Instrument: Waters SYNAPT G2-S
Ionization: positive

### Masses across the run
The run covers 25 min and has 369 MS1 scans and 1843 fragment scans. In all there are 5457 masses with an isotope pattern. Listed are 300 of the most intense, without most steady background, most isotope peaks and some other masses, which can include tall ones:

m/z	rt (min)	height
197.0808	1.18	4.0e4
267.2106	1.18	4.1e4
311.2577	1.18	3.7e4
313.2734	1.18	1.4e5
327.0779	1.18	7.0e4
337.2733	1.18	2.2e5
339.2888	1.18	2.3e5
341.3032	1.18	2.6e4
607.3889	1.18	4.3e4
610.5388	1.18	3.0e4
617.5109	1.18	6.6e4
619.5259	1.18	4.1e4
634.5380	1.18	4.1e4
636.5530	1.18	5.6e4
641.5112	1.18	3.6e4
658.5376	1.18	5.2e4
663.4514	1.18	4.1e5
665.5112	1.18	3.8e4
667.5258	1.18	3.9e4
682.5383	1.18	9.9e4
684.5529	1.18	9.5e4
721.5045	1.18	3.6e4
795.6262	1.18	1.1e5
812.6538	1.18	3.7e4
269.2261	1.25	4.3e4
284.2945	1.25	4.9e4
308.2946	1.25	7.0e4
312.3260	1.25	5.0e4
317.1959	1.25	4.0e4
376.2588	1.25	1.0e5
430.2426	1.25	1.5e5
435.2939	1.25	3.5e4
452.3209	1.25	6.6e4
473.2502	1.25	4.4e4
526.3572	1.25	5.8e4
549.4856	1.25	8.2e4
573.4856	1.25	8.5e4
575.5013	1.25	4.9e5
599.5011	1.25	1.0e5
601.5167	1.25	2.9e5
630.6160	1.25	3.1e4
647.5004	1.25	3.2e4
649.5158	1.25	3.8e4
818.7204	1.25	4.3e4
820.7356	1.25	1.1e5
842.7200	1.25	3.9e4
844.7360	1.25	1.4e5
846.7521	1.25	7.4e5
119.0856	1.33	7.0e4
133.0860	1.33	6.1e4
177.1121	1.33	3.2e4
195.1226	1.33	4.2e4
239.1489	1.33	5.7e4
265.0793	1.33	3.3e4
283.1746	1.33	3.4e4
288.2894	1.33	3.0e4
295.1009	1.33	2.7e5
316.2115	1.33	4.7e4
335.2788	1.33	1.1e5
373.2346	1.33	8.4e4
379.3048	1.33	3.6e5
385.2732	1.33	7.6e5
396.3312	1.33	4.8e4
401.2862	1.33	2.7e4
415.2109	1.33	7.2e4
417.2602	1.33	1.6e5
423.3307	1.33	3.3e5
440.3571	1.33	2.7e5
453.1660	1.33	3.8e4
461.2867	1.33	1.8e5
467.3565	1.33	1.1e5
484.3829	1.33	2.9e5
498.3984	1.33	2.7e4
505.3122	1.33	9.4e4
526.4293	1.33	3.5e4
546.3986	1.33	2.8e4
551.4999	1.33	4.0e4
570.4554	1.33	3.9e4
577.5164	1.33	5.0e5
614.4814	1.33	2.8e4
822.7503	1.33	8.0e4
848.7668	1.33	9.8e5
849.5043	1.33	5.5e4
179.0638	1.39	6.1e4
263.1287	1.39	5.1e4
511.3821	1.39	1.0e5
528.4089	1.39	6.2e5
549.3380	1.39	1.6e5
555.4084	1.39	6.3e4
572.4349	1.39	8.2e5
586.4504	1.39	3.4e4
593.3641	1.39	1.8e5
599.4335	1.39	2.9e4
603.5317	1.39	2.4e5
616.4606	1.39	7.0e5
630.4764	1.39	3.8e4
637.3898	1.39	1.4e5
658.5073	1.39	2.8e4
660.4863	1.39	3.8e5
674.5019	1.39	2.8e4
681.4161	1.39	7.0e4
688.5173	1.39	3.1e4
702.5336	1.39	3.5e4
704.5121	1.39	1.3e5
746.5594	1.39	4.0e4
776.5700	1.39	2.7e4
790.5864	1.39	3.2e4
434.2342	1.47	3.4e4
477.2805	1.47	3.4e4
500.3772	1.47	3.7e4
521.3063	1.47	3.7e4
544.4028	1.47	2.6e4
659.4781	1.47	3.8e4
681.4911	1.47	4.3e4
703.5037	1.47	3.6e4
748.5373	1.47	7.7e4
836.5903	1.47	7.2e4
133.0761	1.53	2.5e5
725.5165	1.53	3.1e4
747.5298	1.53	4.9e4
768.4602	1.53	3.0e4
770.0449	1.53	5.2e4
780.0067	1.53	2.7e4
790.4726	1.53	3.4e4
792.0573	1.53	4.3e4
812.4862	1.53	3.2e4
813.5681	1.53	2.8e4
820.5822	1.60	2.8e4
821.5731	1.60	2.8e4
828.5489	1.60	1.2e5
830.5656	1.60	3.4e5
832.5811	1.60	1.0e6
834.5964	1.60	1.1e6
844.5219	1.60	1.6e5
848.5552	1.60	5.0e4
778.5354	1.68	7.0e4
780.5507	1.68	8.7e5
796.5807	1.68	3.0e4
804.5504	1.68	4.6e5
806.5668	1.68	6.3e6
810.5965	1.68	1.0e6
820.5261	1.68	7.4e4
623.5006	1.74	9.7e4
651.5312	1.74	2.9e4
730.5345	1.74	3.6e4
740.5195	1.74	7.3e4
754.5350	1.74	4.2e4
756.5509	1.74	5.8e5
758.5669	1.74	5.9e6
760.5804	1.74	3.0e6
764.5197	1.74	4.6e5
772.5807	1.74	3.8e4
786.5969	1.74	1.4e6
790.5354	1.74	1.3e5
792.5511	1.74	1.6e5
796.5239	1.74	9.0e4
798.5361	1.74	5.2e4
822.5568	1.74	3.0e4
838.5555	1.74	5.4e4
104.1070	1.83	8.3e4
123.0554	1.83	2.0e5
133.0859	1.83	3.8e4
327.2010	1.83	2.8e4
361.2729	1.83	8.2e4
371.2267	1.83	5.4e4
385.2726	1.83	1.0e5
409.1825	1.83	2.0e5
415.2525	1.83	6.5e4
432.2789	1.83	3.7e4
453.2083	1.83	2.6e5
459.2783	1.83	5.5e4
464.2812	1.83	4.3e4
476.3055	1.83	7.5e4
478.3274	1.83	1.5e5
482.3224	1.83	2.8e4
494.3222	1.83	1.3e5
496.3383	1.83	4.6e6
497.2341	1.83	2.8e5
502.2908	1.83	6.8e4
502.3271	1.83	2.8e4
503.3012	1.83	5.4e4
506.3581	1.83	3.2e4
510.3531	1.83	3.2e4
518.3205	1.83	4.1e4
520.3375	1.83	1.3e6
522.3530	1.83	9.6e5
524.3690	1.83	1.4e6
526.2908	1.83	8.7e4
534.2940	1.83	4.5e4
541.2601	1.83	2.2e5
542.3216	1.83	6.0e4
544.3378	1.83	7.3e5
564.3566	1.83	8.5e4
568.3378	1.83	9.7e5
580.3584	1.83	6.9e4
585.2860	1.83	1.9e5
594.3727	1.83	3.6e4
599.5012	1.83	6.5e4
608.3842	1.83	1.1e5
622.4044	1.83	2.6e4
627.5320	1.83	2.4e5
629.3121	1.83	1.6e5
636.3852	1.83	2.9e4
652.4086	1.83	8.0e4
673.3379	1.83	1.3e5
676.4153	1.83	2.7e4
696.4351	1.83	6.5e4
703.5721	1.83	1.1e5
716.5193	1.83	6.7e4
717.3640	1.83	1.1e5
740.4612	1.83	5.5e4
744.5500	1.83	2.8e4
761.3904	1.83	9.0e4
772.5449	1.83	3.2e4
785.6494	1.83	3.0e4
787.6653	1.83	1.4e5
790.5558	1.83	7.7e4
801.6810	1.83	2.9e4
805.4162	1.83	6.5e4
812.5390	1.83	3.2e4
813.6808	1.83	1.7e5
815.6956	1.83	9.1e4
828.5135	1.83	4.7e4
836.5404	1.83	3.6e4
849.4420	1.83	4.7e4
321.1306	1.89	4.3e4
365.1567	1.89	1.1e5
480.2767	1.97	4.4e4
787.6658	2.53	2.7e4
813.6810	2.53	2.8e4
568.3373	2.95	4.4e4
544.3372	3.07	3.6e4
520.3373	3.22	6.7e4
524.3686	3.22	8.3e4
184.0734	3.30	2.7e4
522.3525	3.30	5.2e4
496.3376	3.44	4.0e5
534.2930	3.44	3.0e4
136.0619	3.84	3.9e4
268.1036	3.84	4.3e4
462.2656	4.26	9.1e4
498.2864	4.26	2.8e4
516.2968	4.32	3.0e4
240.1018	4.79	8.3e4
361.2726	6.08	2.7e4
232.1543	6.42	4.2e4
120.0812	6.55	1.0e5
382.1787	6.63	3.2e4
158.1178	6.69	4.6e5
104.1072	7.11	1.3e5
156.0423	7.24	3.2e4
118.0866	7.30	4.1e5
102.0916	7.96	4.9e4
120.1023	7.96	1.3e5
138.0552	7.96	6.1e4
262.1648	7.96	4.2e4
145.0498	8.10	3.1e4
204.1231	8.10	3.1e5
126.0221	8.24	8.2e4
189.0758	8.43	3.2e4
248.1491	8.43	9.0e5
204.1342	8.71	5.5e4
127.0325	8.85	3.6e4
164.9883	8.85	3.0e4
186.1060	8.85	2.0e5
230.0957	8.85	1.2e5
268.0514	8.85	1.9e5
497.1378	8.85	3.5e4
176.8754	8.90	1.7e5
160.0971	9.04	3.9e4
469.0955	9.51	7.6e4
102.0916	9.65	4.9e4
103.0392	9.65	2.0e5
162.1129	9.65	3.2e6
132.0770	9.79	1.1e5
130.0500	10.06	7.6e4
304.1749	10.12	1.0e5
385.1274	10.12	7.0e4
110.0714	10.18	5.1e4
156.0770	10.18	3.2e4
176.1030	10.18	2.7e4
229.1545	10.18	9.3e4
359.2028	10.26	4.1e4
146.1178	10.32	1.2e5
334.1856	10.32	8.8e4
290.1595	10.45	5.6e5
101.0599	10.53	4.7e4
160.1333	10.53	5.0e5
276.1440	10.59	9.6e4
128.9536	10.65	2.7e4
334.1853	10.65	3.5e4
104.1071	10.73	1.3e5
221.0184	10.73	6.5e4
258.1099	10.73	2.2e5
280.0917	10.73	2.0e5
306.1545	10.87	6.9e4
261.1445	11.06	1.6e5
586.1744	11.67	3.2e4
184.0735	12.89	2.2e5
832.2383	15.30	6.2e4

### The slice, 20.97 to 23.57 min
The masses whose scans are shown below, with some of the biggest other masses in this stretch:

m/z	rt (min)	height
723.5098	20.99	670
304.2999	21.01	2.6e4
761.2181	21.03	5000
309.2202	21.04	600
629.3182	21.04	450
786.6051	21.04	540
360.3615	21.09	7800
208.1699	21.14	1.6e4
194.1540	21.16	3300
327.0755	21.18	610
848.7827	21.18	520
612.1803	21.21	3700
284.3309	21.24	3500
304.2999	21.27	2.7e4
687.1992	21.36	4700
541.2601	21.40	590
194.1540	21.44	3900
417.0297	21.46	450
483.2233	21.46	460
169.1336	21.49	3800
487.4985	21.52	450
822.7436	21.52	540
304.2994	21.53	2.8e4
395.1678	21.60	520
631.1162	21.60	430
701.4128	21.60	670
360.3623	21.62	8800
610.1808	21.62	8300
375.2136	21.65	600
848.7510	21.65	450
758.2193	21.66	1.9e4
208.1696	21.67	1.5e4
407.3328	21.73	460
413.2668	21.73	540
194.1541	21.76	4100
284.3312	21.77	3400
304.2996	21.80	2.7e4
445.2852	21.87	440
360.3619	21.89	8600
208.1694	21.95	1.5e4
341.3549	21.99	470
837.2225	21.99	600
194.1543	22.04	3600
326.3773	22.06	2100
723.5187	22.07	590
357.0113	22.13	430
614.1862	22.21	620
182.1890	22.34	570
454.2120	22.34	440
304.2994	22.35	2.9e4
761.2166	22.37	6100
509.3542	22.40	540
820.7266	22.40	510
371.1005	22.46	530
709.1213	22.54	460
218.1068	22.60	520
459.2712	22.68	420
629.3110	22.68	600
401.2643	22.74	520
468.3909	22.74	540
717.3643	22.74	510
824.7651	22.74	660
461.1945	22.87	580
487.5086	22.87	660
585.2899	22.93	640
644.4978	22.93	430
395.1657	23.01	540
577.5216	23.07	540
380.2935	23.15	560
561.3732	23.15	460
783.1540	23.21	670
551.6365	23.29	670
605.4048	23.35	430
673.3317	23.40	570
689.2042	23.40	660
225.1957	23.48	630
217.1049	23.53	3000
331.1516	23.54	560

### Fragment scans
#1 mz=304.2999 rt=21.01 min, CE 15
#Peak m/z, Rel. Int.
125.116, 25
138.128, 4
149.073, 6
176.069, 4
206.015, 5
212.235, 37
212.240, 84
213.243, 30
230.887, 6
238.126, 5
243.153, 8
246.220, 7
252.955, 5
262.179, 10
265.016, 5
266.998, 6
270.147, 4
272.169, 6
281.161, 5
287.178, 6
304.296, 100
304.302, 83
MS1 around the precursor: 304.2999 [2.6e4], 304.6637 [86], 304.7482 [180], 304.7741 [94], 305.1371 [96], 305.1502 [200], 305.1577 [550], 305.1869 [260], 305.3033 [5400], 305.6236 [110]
Composition C21H38N+; not identified further. A better scan would help confirm this.

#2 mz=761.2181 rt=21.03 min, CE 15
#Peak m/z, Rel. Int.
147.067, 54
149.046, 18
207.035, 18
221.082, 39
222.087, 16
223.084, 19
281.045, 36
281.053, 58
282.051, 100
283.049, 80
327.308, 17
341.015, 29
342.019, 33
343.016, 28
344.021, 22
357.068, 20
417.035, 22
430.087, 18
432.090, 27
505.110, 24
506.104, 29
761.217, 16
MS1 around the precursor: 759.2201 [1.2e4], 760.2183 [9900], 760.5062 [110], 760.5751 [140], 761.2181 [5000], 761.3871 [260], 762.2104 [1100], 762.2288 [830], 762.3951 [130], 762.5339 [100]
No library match. No confident formula. By mass alone: 149.046 C6H5N4O+, 147.067 C7H7N4+.

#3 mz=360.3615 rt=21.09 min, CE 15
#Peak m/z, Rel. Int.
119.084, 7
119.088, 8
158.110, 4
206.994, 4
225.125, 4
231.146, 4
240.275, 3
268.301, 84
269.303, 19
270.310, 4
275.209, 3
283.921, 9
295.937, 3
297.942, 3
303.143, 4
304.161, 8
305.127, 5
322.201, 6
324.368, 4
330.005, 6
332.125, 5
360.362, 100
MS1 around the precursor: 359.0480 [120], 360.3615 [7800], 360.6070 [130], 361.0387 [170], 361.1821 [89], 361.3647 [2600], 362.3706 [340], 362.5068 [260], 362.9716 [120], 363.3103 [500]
[M]+ of C25H46N; a weak lead is Cetalkonium, CCCCCCCCCCCCCCCC[N+](C)(C)Cc1ccccc1 or something close to it. Class: Benzene and substituted derivatives.
Peak formulas, by exact mass: m/z 268.301 C18H38N+ (loss of C7H8); m/z 360.362 C25H46N+ precursor

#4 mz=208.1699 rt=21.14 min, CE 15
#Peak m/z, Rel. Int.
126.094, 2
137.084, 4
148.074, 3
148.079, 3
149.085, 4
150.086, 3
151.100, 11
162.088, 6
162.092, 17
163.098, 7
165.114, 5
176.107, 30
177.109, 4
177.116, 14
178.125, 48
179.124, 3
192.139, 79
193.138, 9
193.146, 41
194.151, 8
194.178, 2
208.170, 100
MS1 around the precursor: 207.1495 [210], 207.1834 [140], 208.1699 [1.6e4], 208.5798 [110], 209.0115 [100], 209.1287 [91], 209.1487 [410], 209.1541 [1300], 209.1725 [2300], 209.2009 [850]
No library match. No confident formula. By mass alone: 165.114 C8H13N4+.

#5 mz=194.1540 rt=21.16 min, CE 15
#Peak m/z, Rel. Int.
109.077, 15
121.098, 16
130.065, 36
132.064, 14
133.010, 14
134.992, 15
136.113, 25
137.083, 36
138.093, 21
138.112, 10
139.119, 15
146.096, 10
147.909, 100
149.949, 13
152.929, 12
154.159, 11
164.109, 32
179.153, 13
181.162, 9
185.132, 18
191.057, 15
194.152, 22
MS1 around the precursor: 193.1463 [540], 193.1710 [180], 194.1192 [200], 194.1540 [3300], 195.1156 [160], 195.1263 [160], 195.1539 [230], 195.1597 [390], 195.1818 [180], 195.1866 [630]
Tentative composition C12H20NO+. A better scan would help confirm this. Some main peaks are unassigned, so the spectrum may be mixed.

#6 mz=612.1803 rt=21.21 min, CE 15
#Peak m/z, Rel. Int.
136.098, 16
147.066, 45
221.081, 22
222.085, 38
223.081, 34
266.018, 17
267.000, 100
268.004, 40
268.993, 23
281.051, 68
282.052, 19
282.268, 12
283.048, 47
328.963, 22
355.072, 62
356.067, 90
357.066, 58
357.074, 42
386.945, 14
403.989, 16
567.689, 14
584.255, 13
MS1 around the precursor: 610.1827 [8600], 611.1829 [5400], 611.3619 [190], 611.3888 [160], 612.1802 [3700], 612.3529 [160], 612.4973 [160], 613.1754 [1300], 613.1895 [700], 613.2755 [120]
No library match. No confident formula. By mass alone: 147.066 C6H11O4+.

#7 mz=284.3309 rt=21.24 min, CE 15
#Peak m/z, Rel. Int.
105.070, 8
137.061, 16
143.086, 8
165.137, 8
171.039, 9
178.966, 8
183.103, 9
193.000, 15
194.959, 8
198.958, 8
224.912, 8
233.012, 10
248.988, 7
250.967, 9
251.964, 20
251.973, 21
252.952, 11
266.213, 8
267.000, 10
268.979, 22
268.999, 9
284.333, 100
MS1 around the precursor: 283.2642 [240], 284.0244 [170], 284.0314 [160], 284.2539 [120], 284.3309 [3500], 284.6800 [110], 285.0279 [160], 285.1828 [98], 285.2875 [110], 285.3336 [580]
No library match. No confident formula.

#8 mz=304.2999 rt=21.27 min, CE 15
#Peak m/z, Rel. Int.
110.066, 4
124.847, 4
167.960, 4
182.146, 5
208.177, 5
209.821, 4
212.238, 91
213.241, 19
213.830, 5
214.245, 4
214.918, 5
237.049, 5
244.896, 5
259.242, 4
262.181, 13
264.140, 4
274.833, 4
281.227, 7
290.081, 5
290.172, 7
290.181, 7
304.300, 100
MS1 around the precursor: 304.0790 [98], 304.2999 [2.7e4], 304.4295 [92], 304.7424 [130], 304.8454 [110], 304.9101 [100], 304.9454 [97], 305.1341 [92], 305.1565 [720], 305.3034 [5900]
[M]+ of C21H38N; a weak lead is Benzododecinium, CCCCCCCCCCCC[N+](C)(C)Cc1ccccc1 or something close to it. Class: Benzene and substituted derivatives. A better scan would help confirm this.
Peak formulas, by exact mass: m/z 212.238 C14H30N+ (loss of C7H8); m/z 259.242 C19H31+ (loss of C2H7N); m/z 304.300 C21H38N+ precursor

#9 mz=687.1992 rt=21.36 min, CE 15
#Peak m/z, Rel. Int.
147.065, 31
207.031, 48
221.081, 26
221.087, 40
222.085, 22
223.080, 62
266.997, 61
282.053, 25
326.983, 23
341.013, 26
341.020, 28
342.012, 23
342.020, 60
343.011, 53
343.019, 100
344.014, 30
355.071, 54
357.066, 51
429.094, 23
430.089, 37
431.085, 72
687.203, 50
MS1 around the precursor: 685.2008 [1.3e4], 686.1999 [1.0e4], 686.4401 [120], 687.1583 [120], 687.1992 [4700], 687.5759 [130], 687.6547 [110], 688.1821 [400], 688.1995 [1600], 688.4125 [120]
Likely siloxane background ion. A better scan would help confirm this.

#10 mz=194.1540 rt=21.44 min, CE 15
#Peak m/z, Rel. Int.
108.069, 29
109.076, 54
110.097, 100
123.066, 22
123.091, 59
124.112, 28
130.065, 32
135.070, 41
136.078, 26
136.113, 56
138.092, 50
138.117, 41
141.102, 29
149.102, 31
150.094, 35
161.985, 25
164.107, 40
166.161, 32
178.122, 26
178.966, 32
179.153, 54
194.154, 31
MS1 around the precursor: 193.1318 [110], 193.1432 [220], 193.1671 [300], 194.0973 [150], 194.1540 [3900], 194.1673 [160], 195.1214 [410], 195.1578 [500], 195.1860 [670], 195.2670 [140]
Tentative composition C12H20NO+. A better scan would help confirm this. Some main peaks are unassigned, so the spectrum may be mixed.

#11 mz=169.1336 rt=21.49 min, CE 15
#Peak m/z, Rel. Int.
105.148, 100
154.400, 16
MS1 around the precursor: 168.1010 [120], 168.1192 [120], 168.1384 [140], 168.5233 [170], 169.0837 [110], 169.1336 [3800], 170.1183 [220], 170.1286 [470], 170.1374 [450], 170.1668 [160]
Tentative composition C9H17N2O+. A better scan would help confirm this. Some main peaks are unassigned, so the spectrum may be mixed.

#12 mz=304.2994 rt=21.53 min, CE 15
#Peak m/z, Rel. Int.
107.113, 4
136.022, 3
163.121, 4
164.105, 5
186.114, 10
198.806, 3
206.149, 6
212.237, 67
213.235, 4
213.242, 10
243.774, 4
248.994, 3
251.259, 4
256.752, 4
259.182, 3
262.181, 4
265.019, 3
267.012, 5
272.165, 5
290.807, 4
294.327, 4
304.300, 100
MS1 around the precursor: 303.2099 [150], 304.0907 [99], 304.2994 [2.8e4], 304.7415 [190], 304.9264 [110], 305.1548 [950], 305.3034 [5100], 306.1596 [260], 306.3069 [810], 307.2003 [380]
[M]+ of C21H38N; a weak lead is Benzododecinium, CCCCCCCCCCCC[N+](C)(C)Cc1ccccc1 or something close to it.
Peak formulas, by exact mass: m/z 212.237 C14H30N+ (loss of C7H8); m/z 304.300 C21H38N+ precursor
Ranked candidates for C21H38N [M]+: 35% Benzododecinium, CCCCCCCCCCCC[N+](C)(C)Cc1ccccc1; 65% other

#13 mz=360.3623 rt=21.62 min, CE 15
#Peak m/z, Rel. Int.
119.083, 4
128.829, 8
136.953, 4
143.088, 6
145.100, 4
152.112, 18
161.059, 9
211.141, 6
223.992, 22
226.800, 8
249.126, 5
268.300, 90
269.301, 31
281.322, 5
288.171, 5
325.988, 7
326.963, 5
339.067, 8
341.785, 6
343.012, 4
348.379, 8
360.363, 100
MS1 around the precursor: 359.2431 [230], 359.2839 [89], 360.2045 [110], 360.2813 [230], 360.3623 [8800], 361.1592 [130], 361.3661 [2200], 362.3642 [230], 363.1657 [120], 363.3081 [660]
[M]+ of C25H46N; a weak lead is Cetalkonium, CCCCCCCCCCCCCCCC[N+](C)(C)Cc1ccccc1 or something close to it. Class: Benzene and substituted derivatives. A better scan would help confirm this.
Peak formulas, by exact mass: m/z 268.300 C18H38N+ (loss of C7H8); m/z 281.322 C20H41+ (loss of C5H5N); m/z 360.363 C25H46N+ precursor

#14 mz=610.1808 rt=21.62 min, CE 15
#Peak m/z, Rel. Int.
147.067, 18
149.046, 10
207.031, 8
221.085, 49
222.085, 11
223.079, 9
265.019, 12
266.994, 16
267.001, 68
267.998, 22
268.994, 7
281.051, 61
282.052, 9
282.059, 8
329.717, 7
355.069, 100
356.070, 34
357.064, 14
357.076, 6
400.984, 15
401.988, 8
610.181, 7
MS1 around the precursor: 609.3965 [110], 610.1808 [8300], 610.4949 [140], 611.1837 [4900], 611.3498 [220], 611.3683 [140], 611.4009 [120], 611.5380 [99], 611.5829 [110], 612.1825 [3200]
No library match. No confident formula. By mass alone: 149.046 C6H5N4O+, 147.067 C7H7N4+.

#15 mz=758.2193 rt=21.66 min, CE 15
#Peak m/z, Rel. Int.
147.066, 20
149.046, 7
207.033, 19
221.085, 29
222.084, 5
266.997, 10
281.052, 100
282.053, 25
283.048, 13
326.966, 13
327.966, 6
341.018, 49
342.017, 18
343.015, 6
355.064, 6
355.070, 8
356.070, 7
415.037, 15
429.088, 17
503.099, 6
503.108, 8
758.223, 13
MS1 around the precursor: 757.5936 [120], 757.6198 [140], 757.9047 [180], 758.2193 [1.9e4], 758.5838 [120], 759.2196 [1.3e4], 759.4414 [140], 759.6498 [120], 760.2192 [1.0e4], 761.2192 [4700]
Likely siloxane background ion.

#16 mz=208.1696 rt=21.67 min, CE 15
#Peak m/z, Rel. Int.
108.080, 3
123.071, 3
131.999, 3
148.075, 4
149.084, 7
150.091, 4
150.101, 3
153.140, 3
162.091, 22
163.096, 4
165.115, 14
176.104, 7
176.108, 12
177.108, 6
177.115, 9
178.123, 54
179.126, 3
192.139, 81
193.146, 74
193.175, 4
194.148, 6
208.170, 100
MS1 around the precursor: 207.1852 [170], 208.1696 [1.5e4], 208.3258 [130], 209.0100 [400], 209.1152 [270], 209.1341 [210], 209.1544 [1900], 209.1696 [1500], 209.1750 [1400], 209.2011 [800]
Tentative composition C13H22NO+.
Peak formulas, by exact mass: m/z 150.091 C9H12NO+ (loss of C4H10); m/z 165.115 C10H15NO+•; m/z 178.123 C11H16NO+ (loss of C2H6); m/z 192.139 C12H18NO+ (loss of CH4); m/z 193.146 C12H19NO+•; m/z 208.170 C13H22NO+ precursor
Ranked candidates for C13H21NO [M+H]+: 13% CC(C)(C)c1ccc(O)c(C(C)(C)C)n1 (in silico); 87% other

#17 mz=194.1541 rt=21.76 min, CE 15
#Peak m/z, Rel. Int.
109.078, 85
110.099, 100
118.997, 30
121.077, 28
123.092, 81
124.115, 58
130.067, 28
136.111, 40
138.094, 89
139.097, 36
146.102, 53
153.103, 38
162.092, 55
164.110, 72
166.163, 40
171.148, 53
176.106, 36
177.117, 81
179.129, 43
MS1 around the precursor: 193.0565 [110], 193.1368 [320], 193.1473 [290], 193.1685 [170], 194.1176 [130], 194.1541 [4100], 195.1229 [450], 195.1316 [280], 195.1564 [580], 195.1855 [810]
Tentative composition C12H20NO+. A better scan would help confirm this. Some main peaks are unassigned, so the spectrum may be mixed.

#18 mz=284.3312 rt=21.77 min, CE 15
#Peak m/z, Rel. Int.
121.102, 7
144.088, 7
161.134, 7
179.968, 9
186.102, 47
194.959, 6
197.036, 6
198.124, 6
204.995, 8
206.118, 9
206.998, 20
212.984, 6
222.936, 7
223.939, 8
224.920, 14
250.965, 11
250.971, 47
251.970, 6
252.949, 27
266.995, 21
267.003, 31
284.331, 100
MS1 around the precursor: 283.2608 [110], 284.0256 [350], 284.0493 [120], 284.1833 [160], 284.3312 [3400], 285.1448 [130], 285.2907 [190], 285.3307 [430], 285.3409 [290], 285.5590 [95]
Tentative composition C19H42N+. A better scan would help confirm this. Some main peaks are unassigned, so the spectrum may be mixed.

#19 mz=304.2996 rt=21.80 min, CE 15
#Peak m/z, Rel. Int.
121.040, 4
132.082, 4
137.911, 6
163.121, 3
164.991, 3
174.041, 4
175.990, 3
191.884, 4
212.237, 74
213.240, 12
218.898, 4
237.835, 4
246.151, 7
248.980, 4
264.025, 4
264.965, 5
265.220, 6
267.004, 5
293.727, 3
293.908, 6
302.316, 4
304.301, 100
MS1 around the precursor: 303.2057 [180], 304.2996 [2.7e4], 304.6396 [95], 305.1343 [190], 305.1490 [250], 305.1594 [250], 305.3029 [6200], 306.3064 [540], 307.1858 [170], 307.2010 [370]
[M]+ of C21H38N: Benzododecinium, CCCCCCCCCCCC[N+](C)(C)Cc1ccccc1, or an isomer much like it. Class: Benzene and substituted derivatives. A better scan would help confirm this.
Peak formulas, by exact mass: m/z 212.237 C14H30N+ (loss of C7H8); m/z 304.301 C21H38N+ precursor

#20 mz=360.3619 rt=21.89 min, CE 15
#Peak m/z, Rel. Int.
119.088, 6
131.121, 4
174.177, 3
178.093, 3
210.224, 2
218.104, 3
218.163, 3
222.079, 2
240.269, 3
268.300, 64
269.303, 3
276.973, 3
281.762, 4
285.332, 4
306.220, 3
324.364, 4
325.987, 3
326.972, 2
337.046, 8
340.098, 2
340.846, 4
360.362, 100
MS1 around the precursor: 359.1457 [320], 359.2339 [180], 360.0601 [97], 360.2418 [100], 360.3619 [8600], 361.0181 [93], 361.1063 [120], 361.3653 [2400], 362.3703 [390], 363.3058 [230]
[M]+ of C25H46N; a weak lead is Cetalkonium, CCCCCCCCCCCCCCCC[N+](C)(C)Cc1ccccc1 or something close to it. Class: Benzene and substituted derivatives.
Peak formulas, by exact mass: m/z 240.269 C16H34N+; m/z 268.300 C18H38N+ (loss of C7H8); m/z 360.362 C25H46N+ precursor

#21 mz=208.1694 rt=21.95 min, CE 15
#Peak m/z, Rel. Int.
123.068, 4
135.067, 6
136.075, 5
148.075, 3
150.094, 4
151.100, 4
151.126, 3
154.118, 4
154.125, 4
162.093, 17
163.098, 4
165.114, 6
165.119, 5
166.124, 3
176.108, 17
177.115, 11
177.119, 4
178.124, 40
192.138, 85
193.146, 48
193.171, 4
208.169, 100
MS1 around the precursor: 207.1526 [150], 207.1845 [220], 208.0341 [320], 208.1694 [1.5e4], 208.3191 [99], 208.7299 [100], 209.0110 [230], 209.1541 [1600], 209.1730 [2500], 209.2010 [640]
Tentative composition C13H22NO+.
Peak formulas, by exact mass: m/z 178.124 C11H16NO+ (loss of C2H6); m/z 192.138 C12H18NO+ (loss of CH4); m/z 193.146 C12H19NO+•; m/z 208.169 C13H22NO+ precursor
Ranked candidates for C13H21NO [M+H]+: 13% CC(C)(C)c1ccc(O)c(C(C)(C)C)n1 (in silico); 87% other

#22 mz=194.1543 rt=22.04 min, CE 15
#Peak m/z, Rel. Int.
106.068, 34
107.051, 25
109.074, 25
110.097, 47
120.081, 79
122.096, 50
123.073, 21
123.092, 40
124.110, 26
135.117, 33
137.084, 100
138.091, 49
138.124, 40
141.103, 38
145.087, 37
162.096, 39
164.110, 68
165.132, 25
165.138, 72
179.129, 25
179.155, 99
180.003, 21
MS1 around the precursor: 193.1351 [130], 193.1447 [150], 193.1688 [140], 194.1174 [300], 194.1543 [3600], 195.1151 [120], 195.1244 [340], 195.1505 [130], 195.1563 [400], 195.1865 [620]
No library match. No confident formula. By mass alone: 138.091 C8H12NO+, 135.117 C10H15+, 123.092 C7H11N2+, 120.081 C8H10N+. Often a marker: 120.081 (phenylalanine immonium); isomers are possible.

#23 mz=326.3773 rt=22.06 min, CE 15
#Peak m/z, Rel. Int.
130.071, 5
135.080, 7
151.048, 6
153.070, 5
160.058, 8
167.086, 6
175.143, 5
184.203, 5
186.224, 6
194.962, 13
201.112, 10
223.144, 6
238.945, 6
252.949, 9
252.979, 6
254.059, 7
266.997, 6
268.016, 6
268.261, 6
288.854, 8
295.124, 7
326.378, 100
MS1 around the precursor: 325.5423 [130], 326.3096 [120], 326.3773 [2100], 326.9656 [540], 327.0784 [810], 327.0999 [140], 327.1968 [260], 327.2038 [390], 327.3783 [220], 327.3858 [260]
Tentative composition C22H48N+. A better scan would help confirm this. The spectrum may be mixed.

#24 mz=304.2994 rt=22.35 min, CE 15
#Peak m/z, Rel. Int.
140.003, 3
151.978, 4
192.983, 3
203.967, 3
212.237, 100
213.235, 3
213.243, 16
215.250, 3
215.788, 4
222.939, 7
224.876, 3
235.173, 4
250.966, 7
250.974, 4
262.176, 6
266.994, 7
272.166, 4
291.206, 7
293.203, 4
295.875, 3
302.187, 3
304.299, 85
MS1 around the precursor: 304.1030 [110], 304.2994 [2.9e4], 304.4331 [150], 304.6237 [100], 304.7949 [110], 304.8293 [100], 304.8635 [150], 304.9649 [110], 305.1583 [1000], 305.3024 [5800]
Composition C21H38N+; not identified further. A better scan would help confirm this.

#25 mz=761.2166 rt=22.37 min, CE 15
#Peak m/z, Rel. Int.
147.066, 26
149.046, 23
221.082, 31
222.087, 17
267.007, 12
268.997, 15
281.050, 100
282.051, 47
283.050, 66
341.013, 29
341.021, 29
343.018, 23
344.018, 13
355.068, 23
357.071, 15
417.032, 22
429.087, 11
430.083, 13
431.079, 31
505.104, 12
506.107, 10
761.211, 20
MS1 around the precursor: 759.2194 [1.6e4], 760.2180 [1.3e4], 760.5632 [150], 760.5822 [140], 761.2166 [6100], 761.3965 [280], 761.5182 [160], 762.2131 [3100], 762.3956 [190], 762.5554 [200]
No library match. No confident formula. By mass alone: 149.046 C6H5N4O+, 147.066 C7H7N4+.

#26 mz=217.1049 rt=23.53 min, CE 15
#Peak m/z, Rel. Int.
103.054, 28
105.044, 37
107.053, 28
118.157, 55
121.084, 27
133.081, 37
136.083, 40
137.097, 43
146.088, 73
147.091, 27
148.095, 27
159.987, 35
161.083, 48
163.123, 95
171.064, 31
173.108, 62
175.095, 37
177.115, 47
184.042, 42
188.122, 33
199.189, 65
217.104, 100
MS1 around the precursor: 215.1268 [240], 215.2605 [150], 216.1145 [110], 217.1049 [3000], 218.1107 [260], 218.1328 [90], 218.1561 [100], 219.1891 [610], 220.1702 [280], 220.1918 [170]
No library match. No confident formula. Neutral losses: C2H2O to 175.095, C2H6O to 171.064. By mass alone: 105.044 C6H5N2+.

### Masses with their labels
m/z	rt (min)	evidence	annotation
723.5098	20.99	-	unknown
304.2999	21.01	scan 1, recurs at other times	probably C21H38N+ (perhaps background, or a peak's tail)
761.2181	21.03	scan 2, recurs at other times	unknown (perhaps background, or a peak's tail)
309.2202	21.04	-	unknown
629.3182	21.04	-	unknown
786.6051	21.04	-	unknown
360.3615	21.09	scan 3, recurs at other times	tentatively Cetalkonium or an isomer, C25H46N [M]+, usually a lab contaminant (perhaps background, or a peak's tail)
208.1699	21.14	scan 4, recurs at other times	unknown (perhaps background, or a peak's tail)
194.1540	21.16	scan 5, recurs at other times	tentatively C12H20NO+ (the spectrum may be mixed) (perhaps background, or a peak's tail)
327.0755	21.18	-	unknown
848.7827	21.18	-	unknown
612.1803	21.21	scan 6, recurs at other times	unknown (perhaps background, or a peak's tail)
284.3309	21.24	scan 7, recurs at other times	unknown (perhaps background, or a peak's tail)
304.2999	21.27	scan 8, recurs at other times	tentatively Benzododecinium or an isomer, C21H38N [M]+, usually a lab contaminant (perhaps background, or a peak's tail)
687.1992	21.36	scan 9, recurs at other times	probably a siloxane background ion (perhaps background, or a peak's tail)
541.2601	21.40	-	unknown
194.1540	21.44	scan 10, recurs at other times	tentatively C12H20NO+ (the spectrum may be mixed) (perhaps background, or a peak's tail)
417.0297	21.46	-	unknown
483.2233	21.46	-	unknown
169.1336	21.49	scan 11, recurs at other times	tentatively C9H17N2O+ (the spectrum may be mixed) (perhaps background, or a peak's tail)
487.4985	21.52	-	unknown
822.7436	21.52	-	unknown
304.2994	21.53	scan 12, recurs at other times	tentatively Benzododecinium or an isomer, C21H38N [M]+, usually a lab contaminant (perhaps background, or a peak's tail)
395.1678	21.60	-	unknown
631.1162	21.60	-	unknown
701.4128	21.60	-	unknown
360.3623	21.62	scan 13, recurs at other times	tentatively Cetalkonium or an isomer, C25H46N [M]+, usually a lab contaminant (perhaps background, or a peak's tail)
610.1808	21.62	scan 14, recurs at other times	unknown (perhaps background, or a peak's tail)
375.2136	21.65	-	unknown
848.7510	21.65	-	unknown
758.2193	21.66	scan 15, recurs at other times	probably a siloxane background ion (perhaps background, or a peak's tail)
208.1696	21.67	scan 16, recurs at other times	tentatively C13H22NO+ (perhaps background, or a peak's tail)
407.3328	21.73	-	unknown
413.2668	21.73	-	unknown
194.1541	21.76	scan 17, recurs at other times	tentatively C12H20NO+ (the spectrum may be mixed) (perhaps background, or a peak's tail)
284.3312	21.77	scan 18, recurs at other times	tentatively C19H42N+ (the spectrum may be mixed) (perhaps background, or a peak's tail)
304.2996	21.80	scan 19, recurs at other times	likely Benzododecinium or an isomer, C21H38N [M]+, usually a lab contaminant (perhaps background, or a peak's tail)
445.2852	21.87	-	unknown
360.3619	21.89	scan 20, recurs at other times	tentatively Cetalkonium or an isomer, C25H46N [M]+, usually a lab contaminant (perhaps background, or a peak's tail)
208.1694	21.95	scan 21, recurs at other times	tentatively C13H22NO+ (perhaps background, or a peak's tail)
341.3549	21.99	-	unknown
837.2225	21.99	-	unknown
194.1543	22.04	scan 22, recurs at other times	unknown (perhaps background, or a peak's tail)
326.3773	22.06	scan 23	tentatively C22H48N+ (the spectrum may be mixed)
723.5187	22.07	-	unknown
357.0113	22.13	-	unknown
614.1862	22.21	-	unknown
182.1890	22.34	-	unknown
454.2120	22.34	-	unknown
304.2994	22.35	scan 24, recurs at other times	probably C21H38N+ (perhaps background, or a peak's tail)
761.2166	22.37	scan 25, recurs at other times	unknown (perhaps background, or a peak's tail)
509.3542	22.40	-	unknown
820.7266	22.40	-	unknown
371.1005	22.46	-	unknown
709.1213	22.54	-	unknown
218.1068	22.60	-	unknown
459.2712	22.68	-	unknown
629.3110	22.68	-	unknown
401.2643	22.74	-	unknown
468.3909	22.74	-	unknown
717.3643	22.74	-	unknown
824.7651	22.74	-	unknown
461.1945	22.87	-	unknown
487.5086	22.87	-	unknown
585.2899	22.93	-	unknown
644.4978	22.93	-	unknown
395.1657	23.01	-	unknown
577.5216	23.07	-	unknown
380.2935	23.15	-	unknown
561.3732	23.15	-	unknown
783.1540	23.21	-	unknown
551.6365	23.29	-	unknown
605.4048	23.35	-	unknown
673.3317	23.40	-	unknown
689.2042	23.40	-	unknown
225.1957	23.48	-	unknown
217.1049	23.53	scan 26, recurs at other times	unknown (perhaps background, or a peak's tail)
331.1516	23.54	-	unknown